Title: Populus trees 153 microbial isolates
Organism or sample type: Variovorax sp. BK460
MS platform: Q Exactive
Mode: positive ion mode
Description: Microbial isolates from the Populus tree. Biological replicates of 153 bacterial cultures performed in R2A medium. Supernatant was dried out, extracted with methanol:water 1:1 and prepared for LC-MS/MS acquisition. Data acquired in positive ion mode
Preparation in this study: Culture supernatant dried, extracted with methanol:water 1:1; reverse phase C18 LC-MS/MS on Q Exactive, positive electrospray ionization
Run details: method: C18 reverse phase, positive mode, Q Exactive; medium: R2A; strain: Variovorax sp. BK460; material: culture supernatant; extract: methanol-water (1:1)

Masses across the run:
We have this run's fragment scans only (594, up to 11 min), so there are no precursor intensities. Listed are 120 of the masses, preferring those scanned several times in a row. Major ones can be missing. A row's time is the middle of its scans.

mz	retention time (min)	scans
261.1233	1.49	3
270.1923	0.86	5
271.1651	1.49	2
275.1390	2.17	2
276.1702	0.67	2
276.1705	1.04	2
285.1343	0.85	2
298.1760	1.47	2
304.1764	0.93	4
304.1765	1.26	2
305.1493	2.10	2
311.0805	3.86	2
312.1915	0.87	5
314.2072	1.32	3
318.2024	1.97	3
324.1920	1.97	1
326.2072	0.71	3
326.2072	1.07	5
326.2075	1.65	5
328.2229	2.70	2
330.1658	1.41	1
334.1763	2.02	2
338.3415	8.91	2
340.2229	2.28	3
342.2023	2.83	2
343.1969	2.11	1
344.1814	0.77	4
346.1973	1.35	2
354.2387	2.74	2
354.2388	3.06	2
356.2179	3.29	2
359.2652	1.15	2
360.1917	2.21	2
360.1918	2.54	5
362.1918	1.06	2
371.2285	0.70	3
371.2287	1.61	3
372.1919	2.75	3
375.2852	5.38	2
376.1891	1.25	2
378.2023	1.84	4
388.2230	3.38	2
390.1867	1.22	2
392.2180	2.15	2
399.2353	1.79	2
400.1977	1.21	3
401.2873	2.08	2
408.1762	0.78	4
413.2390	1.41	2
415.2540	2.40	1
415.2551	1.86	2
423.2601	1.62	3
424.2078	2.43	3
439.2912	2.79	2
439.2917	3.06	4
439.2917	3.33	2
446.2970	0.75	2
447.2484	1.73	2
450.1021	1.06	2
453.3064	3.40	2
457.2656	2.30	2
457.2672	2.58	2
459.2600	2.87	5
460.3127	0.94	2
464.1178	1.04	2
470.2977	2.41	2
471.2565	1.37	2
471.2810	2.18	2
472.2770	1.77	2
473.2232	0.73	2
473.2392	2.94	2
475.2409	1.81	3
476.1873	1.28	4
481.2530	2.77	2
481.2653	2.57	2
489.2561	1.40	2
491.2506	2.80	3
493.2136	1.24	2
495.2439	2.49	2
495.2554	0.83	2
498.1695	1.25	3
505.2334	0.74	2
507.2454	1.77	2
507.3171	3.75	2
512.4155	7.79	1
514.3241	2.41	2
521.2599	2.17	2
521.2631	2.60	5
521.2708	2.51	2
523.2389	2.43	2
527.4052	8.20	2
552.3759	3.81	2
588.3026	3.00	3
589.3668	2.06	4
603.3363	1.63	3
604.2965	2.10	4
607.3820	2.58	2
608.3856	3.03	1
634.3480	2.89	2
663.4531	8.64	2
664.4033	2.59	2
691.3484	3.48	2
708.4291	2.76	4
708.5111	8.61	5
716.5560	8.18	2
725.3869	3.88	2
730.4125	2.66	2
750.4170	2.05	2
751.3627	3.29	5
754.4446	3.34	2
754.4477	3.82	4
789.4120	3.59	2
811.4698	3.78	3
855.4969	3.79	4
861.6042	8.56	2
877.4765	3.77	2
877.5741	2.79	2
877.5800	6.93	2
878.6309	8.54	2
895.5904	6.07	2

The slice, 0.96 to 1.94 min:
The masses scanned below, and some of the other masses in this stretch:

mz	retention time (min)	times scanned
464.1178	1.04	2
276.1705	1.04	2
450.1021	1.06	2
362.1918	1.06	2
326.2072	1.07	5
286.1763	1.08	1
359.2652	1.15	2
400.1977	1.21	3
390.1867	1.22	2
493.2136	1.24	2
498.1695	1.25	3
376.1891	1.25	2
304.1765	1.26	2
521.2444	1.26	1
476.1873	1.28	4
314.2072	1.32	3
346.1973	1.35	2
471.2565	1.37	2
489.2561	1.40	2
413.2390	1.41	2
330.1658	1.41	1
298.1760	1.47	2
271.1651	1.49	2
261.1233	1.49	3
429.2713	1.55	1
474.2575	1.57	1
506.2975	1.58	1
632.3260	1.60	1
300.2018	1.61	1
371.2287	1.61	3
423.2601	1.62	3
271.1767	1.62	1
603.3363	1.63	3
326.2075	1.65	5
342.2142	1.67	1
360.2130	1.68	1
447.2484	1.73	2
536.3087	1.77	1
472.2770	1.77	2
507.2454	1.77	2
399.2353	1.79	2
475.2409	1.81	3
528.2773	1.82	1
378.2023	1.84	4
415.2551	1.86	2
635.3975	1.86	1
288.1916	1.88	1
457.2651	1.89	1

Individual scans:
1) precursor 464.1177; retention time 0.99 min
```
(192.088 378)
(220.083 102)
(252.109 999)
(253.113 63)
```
Peaks explained: 252.109 C10H14N5O3+, 220.083 C9H10N5O2+, 192.088 C8H10N5O+. Tentative composition C15H23N5O10P+. Confidence 0.86. Likely class: Purine nucleotides.

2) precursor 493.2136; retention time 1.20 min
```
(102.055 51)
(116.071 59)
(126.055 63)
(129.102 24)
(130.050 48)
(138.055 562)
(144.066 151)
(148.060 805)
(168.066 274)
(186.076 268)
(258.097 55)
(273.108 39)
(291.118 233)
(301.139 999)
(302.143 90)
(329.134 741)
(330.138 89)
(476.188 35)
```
Fragment formulas: 329.134 C14H21N2O7+, 301.139 C13H21N2O6+, 186.076 C8H12NO4+, 168.066 C8H10NO3+, 148.060 C5H10NO4+, 138.055 C7H8NO2+. [M+NH4]+ of C19H29N3O11; probably (anNAM)-Ae, CC(=O)NC1C2OCC(O2)C(O)C1OC(C)C(=O)NC(C)C(=O)NC(CCC(=O)O)C(=O)O or a near isomer. Confidence 0.83. Likely class: Carboxylic acids and derivatives.

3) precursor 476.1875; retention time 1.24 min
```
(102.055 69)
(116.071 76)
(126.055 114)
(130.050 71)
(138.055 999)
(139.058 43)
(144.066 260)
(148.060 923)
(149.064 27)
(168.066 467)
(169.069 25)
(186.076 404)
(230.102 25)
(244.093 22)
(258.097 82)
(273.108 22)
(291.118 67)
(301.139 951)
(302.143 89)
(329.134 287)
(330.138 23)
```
Comes out with scan 2, and the two masses fit one molecule, C19H29N3O11, as [M+NH4]+ there and [M+H]+ here. Peaks explained: 301.139 C13H21N2O6+, 138.055 C7H8NO2+. Putatively (anNAM)-Ae (C19H29N3O11, [M+H]+): CC(=O)NC1C2OCC(O2)C(O)C1OC(C)C(=O)NC(C)C(=O)NC(CCC(=O)O)C(=O)O. (Carboxylic acids and derivatives)

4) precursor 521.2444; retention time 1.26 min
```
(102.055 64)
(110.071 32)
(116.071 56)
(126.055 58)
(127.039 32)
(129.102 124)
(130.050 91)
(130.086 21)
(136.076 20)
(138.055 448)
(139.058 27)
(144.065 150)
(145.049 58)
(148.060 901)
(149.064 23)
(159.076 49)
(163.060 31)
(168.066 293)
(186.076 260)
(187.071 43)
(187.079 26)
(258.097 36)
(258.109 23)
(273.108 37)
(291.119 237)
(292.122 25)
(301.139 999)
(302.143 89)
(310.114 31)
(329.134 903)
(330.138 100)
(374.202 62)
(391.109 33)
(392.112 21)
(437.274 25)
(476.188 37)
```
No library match. Ranked ion formulas (unconfirmed): C21H37N4O11+ 0.09. Fragments with one fitting formula: 168.066 C8H10NO3+, 144.065 C6H10NO3+, 138.055 C7H8NO2+, 130.050 C5H8NO3+, 102.055 C4H8NO2+.

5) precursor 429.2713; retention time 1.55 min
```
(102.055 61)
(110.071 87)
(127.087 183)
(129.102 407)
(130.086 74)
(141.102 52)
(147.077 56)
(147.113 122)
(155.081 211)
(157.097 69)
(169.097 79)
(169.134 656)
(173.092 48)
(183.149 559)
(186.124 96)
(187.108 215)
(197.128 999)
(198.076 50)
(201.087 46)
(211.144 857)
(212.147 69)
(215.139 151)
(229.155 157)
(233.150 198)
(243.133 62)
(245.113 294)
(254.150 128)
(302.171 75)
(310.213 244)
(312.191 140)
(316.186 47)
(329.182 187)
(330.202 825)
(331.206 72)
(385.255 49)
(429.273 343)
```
Fragments: 330.202 C15H28N3O5+, 211.144 C11H19N2O2+, 197.128 C10H17N2O2+. The ion is C20H37N4O6+. Confidence 0.99. Likely class: Polypeptides.

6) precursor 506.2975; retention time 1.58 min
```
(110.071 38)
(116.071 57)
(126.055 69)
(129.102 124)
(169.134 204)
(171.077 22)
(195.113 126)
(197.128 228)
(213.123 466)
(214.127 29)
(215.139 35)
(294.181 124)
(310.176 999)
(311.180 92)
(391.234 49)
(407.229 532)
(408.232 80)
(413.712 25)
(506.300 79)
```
Peaks explained: 407.229 C20H31N4O5+, 310.176 C15H24N3O4+, 213.123 C10H17N2O3+. Likely formula C25H39N5O6 ([M+H]+, ion C25H40N5O6+). Confidence 0.99. Likely class: Polypeptides.
Candidates for C25H39N5O6 [M+H]+, with the chance of each:
- CC(C)C(N)C(=O)N1CCCC1C(=O)N1CCCC1C(=O)N1CCCC1C(=O)N1CCCC1C(=O)O (in silico) 0.20
- something else 0.80

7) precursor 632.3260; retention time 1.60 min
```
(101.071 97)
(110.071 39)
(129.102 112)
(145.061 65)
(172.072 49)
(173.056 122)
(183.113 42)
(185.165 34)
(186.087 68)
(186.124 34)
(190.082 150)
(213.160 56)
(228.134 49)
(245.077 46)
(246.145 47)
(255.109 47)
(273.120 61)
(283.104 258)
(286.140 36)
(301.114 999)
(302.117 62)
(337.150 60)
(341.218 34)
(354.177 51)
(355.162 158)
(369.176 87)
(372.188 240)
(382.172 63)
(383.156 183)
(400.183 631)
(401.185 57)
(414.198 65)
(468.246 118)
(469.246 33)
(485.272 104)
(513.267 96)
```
Peaks explained: 301.114 C11H17N4O6+, 283.104 C11H15N4O5+. Likely formula C26H45N7O11 ([M+H]+, ion C26H46N7O11+). Confidence 0.91.

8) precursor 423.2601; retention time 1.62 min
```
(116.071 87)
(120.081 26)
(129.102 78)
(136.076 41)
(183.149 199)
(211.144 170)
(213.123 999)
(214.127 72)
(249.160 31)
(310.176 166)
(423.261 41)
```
Fragment formulas: 213.123 C10H17N2O3+, 211.144 C11H19N2O2+, 183.149 C10H19N2O+. Likely formula C21H34N4O5 ([M+H]+, ion C21H35N4O5+). Confidence 0.95. Likely class: Polypeptides.
Candidates for C21H34N4O5 [M+H]+, with the chance of each:
- CC(C)CC(N)C(=O)N1CCCC1C(=O)N1CCCC1C(=O)N1CCCC1C(=O)O (in silico) 0.12
- CCC(C)C(N)C(=O)N1CCCC1C(=O)N1CCCC1C(=O)N1CCCC1C(=O)O (in silico) 0.09
- something else 0.79

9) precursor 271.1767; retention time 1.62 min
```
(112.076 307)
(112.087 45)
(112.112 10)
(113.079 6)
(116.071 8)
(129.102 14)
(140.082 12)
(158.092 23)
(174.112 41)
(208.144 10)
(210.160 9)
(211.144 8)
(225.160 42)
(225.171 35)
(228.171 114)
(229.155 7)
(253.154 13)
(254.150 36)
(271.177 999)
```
Assigned ions: 228.171 C11H22N3O2+, 174.112 C8H16NO3+, 112.087 C5H10N3+, 112.076 C6H10NO+. Tentative composition C12H23N4O3+. Confidence 0.59.

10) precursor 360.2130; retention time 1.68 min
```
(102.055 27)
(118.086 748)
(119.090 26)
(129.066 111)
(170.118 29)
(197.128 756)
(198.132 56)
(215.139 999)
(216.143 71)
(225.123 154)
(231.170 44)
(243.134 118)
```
Likely formula C16H29N3O6 ([M+H]+, ion C16H30N3O6+). Confidence 1.00.
Candidates for C16H29N3O6 [M+H]+, with the chance of each:
- Glu-Leu-Val, CC(C)CC(NC(=O)C(N)CCC(=O)O)C(=O)NC(C(=O)O)C(C)C 0.20
- Glu-Ile-Val, CCC(C)C(NC(=O)C(N)CCC(=O)O)C(=O)NC(C(=O)O)C(C)C 0.07
- something else 0.73

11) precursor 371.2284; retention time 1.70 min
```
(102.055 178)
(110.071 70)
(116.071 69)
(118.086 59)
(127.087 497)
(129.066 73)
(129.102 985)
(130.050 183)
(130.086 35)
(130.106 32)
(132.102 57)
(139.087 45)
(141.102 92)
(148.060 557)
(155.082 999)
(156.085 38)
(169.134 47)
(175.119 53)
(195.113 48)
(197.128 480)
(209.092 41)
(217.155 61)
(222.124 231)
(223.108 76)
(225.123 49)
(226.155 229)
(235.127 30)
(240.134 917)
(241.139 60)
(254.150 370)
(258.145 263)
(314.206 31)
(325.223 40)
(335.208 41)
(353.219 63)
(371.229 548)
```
Fragment formulas: 254.150 C12H20N3O3+, 240.134 C11H18N3O3+, 197.128 C10H17N2O2+, 155.082 C7H11N2O2+, 148.060 C5H10NO4+, 127.087 C6H11N2O+. Likely formula C17H30N4O5 ([M+H]+, ion C17H31N4O5+). Confidence 0.96. Likely class: Polypeptides.

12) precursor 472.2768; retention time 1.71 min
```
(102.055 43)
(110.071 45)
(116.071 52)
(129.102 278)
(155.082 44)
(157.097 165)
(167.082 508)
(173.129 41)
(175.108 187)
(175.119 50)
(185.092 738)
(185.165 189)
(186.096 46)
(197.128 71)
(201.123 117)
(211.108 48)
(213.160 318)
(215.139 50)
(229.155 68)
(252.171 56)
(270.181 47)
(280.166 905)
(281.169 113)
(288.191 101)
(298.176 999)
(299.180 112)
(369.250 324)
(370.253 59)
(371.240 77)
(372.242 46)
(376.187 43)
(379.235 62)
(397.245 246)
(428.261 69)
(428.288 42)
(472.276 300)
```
Fragment formulas: 298.176 C14H24N3O4+, 280.166 C14H22N3O3+, 185.092 C8H13N2O3+. Likely formula C21H37N5O7 ([M+H]+, ion C21H38N5O7+). Confidence 0.97.

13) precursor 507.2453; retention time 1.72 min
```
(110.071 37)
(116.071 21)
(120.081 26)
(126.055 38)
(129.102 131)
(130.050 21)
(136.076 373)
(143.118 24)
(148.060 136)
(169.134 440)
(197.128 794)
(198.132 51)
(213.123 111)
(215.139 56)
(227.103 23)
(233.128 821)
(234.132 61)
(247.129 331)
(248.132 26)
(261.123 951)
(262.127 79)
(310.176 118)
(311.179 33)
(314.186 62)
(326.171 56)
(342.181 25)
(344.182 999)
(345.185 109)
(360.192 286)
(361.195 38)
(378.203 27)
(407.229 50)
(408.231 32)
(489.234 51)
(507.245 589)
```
Fragments: 344.182 C15H26N3O6+, 261.123 C14H17N2O3+. Likely formula C24H34N4O8 ([M+H]+, ion C24H35N4O8+). Confidence 1.00. Likely class: Polypeptides.
Candidates for C24H34N4O8 [M+H]+, with the chance of each:
- CC(C)C(NC(=O)C1CCCN1C(=O)C(N)Cc1ccc(O)cc1)C(=O)NC(CCC(=O)O)C(=O)O (in silico) 0.16
- something else 0.84

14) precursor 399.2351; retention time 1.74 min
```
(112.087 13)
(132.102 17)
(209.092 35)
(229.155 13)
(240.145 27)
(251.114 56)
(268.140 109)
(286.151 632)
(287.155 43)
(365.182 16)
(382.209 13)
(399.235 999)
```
Assigned product ions: 286.151 C11H20N5O4+, 268.140 C11H18N5O3+. Likely formula C17H30N6O5 ([M+H]+, ion C17H31N6O5+). Confidence 0.97.

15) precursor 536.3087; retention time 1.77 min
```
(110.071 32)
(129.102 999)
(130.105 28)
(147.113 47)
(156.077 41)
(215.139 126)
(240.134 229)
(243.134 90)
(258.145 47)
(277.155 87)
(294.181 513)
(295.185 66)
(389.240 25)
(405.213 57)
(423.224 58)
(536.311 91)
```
Fragments: 294.181 C15H24N3O3+, 240.134 C11H18N3O3+. Likely formula C26H41N5O7 ([M+H]+, ion C26H42N5O7+). Confidence 0.99.

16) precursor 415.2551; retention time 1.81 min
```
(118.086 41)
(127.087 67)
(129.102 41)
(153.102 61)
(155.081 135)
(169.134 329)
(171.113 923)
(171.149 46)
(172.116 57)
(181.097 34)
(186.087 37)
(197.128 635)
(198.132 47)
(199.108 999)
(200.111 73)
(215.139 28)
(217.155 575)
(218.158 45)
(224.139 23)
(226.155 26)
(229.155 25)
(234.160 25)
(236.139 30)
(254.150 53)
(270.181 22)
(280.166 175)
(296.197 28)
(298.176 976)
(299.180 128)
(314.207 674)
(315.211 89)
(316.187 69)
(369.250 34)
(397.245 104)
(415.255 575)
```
Assigned product ions: 298.176 C14H24N3O4+, 199.108 C9H15N2O3+. Likely formula C19H34N4O6 ([M+H]+, ion C19H35N4O6+). Confidence 1.00.
Candidates for C19H34N4O6 [M+H]+, with the chance of each:
- CC(C)C(NC(=O)C(NC(=O)C1CCCN1C(=O)C(N)C(C)O)C(C)C)C(=O)O (in silico) 0.18
- something else 0.82

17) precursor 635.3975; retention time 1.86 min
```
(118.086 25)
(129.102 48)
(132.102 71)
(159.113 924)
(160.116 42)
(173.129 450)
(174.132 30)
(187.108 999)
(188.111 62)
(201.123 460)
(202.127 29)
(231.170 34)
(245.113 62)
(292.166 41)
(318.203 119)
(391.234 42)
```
Assigned ions: 187.108 C8H15N2O3+, 159.113 C7H15N2O2+. The ion is C28H55N6O10+. Confidence 0.98.

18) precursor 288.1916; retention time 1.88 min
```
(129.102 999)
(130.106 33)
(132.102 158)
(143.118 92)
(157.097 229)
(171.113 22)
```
Assigned product ions: 157.097 C7H13N2O2+, 143.118 C7H15N2O+, 132.102 C6H14NO2+. Likely formula C13H25N3O4 ([M+H]+, ion C13H26N3O4+). Confidence 0.96. Likely class: Carboxylic acids and derivatives.
Candidates for C13H25N3O4 [M+H]+, with the chance of each:
- Gly-Val-Leu, CC(C)CC(NC(=O)C(NC(=O)CN)C(C)C)C(=O)O 0.32
- Gly-Val-Ile, CCC(C)C(NC(=O)C(NC(=O)CN)C(C)C)C(=O)O 0.07
- something else 0.61

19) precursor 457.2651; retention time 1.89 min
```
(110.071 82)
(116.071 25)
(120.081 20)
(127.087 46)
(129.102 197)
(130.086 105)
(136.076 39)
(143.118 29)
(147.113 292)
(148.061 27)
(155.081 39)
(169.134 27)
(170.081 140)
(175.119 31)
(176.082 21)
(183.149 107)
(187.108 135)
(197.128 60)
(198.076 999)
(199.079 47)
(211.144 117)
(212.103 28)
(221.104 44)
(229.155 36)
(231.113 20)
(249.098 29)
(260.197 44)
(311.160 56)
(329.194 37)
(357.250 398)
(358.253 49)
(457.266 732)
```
Fragment formulas: 357.250 C17H33N4O4+, 198.076 C9H12NO4+. Likely formula C21H36N4O7 ([M+H]+, ion C21H37N4O7+). Confidence 1.00. Likely class: Polypeptides.

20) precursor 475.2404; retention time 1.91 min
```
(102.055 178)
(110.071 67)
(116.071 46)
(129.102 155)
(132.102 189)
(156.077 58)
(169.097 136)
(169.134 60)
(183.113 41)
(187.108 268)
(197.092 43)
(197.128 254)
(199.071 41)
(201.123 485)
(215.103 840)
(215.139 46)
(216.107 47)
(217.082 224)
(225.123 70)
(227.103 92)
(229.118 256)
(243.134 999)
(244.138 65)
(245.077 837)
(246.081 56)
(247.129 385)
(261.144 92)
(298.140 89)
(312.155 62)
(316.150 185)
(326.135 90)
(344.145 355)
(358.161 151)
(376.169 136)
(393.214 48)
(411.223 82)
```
Assigned product ions: 243.134 C11H19N2O4+, 215.103 C9H15N2O4+. Likely formula C20H34N4O9 ([M+H]+, ion C20H35N4O9+). Confidence 0.97. Likely class: Polypeptides.

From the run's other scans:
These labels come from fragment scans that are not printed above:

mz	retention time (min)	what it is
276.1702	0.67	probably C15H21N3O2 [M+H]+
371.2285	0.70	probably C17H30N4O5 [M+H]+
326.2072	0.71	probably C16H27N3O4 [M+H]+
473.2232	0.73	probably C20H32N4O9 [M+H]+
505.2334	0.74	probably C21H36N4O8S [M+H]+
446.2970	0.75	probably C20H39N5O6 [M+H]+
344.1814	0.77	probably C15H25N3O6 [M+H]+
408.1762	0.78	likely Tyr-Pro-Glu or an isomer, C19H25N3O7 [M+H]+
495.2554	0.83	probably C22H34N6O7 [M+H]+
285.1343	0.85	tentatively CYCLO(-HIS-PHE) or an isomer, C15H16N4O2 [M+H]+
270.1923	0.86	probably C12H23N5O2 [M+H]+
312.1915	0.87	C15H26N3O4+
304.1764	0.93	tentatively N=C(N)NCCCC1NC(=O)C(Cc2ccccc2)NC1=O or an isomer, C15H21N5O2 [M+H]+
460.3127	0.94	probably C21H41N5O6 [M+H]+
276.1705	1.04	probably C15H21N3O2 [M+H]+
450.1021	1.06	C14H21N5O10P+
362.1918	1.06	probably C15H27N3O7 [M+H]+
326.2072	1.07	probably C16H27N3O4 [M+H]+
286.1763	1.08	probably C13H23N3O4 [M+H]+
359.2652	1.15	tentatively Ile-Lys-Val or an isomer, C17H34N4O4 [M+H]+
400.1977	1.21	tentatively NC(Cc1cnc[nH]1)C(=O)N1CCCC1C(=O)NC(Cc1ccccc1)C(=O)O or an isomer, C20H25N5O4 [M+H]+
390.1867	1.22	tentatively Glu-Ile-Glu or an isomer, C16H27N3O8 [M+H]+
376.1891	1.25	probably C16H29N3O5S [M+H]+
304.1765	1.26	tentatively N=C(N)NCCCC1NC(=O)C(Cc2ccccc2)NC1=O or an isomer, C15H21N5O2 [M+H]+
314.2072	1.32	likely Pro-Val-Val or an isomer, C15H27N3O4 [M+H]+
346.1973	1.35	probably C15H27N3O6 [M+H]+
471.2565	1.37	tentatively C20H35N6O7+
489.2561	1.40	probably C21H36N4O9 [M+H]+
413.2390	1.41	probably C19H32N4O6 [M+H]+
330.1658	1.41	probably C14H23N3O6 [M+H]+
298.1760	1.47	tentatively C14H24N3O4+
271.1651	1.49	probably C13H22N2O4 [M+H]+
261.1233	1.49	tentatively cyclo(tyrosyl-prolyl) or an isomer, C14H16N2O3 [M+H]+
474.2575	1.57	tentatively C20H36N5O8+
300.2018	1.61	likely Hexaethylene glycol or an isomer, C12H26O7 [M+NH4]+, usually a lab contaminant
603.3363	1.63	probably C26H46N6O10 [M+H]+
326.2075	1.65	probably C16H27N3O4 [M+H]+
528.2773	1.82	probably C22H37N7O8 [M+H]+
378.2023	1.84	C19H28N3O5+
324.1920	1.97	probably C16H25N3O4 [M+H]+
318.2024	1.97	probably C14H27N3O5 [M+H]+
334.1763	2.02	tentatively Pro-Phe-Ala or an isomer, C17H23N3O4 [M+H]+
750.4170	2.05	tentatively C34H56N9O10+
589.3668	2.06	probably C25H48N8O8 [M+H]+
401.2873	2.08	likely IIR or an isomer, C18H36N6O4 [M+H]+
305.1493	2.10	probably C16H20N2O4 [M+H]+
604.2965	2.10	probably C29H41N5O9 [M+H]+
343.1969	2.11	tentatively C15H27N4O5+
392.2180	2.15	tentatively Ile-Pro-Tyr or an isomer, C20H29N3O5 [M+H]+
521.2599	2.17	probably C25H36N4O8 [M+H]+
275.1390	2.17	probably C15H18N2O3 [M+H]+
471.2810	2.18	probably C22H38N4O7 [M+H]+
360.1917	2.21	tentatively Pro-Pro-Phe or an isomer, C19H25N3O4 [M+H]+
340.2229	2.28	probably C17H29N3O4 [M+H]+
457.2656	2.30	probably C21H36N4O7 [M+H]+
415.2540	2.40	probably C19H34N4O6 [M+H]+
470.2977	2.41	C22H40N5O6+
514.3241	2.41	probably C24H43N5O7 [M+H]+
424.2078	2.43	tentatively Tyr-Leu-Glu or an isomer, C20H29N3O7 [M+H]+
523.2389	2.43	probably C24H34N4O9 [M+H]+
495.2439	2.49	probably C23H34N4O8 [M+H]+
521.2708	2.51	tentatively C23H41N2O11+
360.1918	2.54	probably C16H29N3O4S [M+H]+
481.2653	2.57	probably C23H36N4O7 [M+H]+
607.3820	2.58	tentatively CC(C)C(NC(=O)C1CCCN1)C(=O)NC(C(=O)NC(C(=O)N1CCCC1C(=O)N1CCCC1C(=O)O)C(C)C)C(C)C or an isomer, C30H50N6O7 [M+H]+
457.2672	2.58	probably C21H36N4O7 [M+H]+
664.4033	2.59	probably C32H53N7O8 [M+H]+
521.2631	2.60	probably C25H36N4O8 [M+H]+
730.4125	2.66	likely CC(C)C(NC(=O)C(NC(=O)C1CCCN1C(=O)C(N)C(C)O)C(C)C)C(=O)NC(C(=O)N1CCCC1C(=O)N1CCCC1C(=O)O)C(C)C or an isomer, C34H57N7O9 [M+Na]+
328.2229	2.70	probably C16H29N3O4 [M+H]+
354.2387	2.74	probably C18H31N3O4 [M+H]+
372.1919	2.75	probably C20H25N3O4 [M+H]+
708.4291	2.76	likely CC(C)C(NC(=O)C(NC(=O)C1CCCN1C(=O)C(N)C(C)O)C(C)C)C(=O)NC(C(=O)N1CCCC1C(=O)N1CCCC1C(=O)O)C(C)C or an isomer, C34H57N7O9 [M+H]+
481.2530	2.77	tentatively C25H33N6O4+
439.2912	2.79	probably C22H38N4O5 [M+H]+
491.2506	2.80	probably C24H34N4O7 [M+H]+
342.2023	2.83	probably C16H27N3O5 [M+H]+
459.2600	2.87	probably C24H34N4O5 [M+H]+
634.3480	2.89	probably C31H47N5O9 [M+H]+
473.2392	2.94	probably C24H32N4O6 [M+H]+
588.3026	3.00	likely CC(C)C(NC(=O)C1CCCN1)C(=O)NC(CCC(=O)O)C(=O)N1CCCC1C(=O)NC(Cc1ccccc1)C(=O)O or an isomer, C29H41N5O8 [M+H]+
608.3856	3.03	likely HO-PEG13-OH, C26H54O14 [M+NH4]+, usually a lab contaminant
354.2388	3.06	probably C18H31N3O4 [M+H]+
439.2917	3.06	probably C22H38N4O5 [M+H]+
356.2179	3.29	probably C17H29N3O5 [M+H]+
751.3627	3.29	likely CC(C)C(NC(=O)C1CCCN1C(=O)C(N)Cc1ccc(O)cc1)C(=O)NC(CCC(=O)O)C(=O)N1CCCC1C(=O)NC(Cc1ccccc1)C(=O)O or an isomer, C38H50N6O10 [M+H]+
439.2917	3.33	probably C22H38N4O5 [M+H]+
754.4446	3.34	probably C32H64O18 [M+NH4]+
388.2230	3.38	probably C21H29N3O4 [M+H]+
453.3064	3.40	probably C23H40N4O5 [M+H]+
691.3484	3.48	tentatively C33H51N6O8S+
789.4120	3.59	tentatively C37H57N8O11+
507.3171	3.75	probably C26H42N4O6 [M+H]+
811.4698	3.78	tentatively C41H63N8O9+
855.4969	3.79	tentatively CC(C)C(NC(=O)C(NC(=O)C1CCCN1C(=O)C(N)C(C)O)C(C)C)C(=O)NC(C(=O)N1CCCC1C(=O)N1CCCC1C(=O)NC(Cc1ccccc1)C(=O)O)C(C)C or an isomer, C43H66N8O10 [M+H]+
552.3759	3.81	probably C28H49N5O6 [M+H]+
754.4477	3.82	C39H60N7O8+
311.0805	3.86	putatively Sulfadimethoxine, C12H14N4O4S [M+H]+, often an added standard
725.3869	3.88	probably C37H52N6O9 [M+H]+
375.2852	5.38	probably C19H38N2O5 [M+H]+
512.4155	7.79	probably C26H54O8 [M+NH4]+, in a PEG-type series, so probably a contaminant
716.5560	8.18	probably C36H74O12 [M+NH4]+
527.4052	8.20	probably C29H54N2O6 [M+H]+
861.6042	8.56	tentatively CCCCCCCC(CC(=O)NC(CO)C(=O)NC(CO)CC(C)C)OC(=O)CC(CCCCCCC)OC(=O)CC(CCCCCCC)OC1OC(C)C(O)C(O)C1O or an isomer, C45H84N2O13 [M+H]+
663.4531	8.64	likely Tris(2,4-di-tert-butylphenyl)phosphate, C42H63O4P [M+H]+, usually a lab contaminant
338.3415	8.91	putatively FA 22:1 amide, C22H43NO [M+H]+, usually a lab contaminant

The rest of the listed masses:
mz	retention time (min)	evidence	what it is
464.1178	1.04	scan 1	tentatively C15H23N5O10P+
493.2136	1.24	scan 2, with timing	probably [M+NH4]+ of the molecule that gives 476.1873 (putatively (anNAM)-Ae)
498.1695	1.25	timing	probably [M+Na]+ of the molecule that gives 476.1873 (putatively (anNAM)-Ae)
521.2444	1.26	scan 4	no label
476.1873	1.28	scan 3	putatively (anNAM)-Ae, C19H29N3O11 [M+H]+
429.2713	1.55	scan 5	C20H37N4O6+
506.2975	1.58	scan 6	probably C25H39N5O6 [M+H]+
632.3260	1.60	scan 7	probably C26H45N7O11 [M+H]+
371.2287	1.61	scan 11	probably C17H30N4O5 [M+H]+
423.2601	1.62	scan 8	probably C21H34N4O5 [M+H]+
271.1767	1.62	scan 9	tentatively C12H23N4O3+
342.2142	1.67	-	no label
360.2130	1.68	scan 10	probably C16H29N3O6 [M+H]+
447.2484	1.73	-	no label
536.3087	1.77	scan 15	probably C26H41N5O7 [M+H]+
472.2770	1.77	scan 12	probably C21H37N5O7 [M+H]+
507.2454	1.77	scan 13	probably C24H34N4O8 [M+H]+
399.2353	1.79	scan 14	probably C17H30N6O5 [M+H]+
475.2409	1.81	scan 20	probably C20H34N4O9 [M+H]+
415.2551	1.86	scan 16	probably C19H34N4O6 [M+H]+
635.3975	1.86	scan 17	C28H55N6O10+
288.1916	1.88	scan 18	probably C13H25N3O4 [M+H]+
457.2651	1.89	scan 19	probably C21H36N4O7 [M+H]+
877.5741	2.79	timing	probably [2M+H]+ of the molecule that gives 439.2912 (C22H38N4O5)
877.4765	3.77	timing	probably [M+Na]+ of the molecule that gives 855.4969 (C43H66N8O10)
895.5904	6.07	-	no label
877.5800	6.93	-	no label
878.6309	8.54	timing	probably [M+NH4]+ of the molecule that gives 861.6042 (C45H84N2O13)
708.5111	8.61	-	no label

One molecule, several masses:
- At 1.28 min, 3 masses probably come from one molecule, putatively (anNAM)-Ae (C19H29N3O11): 476.1873 [M+H]+, 498.1695 [M+Na]+ and 493.2136 [M+NH4]+.
- At 2.79 min, 2 masses probably come from one molecule, C22H38N4O5: 439.2912 [M+H]+ and 877.5741 [2M+H]+.
- At 3.79 min, 2 masses probably come from one molecule, tentatively CC(C)C(NC(=O)C(NC(=O)C1CCCN1C(=O)C(N)C(C)O)C(C)C)C(=O)NC(C(=O)N1CCCC1C(=O)N1CCCC1C(=O)NC(Cc1ccccc1)C(=O)O)C(C)C or an isomer (C43H66N8O10): 855.4969 [M+H]+ and 877.4765 [M+Na]+.
- At 8.56 min, 2 masses probably come from one molecule, tentatively CCCCCCCC(CC(=O)NC(CO)C(=O)NC(CO)CC(C)C)OC(=O)CC(CCCCCCC)OC(=O)CC(CCCCCCC)OC1OC(C)C(O)C(O)C1O or an isomer (C45H84N2O13): 861.6042 [M+H]+ and 878.6309 [M+NH4]+.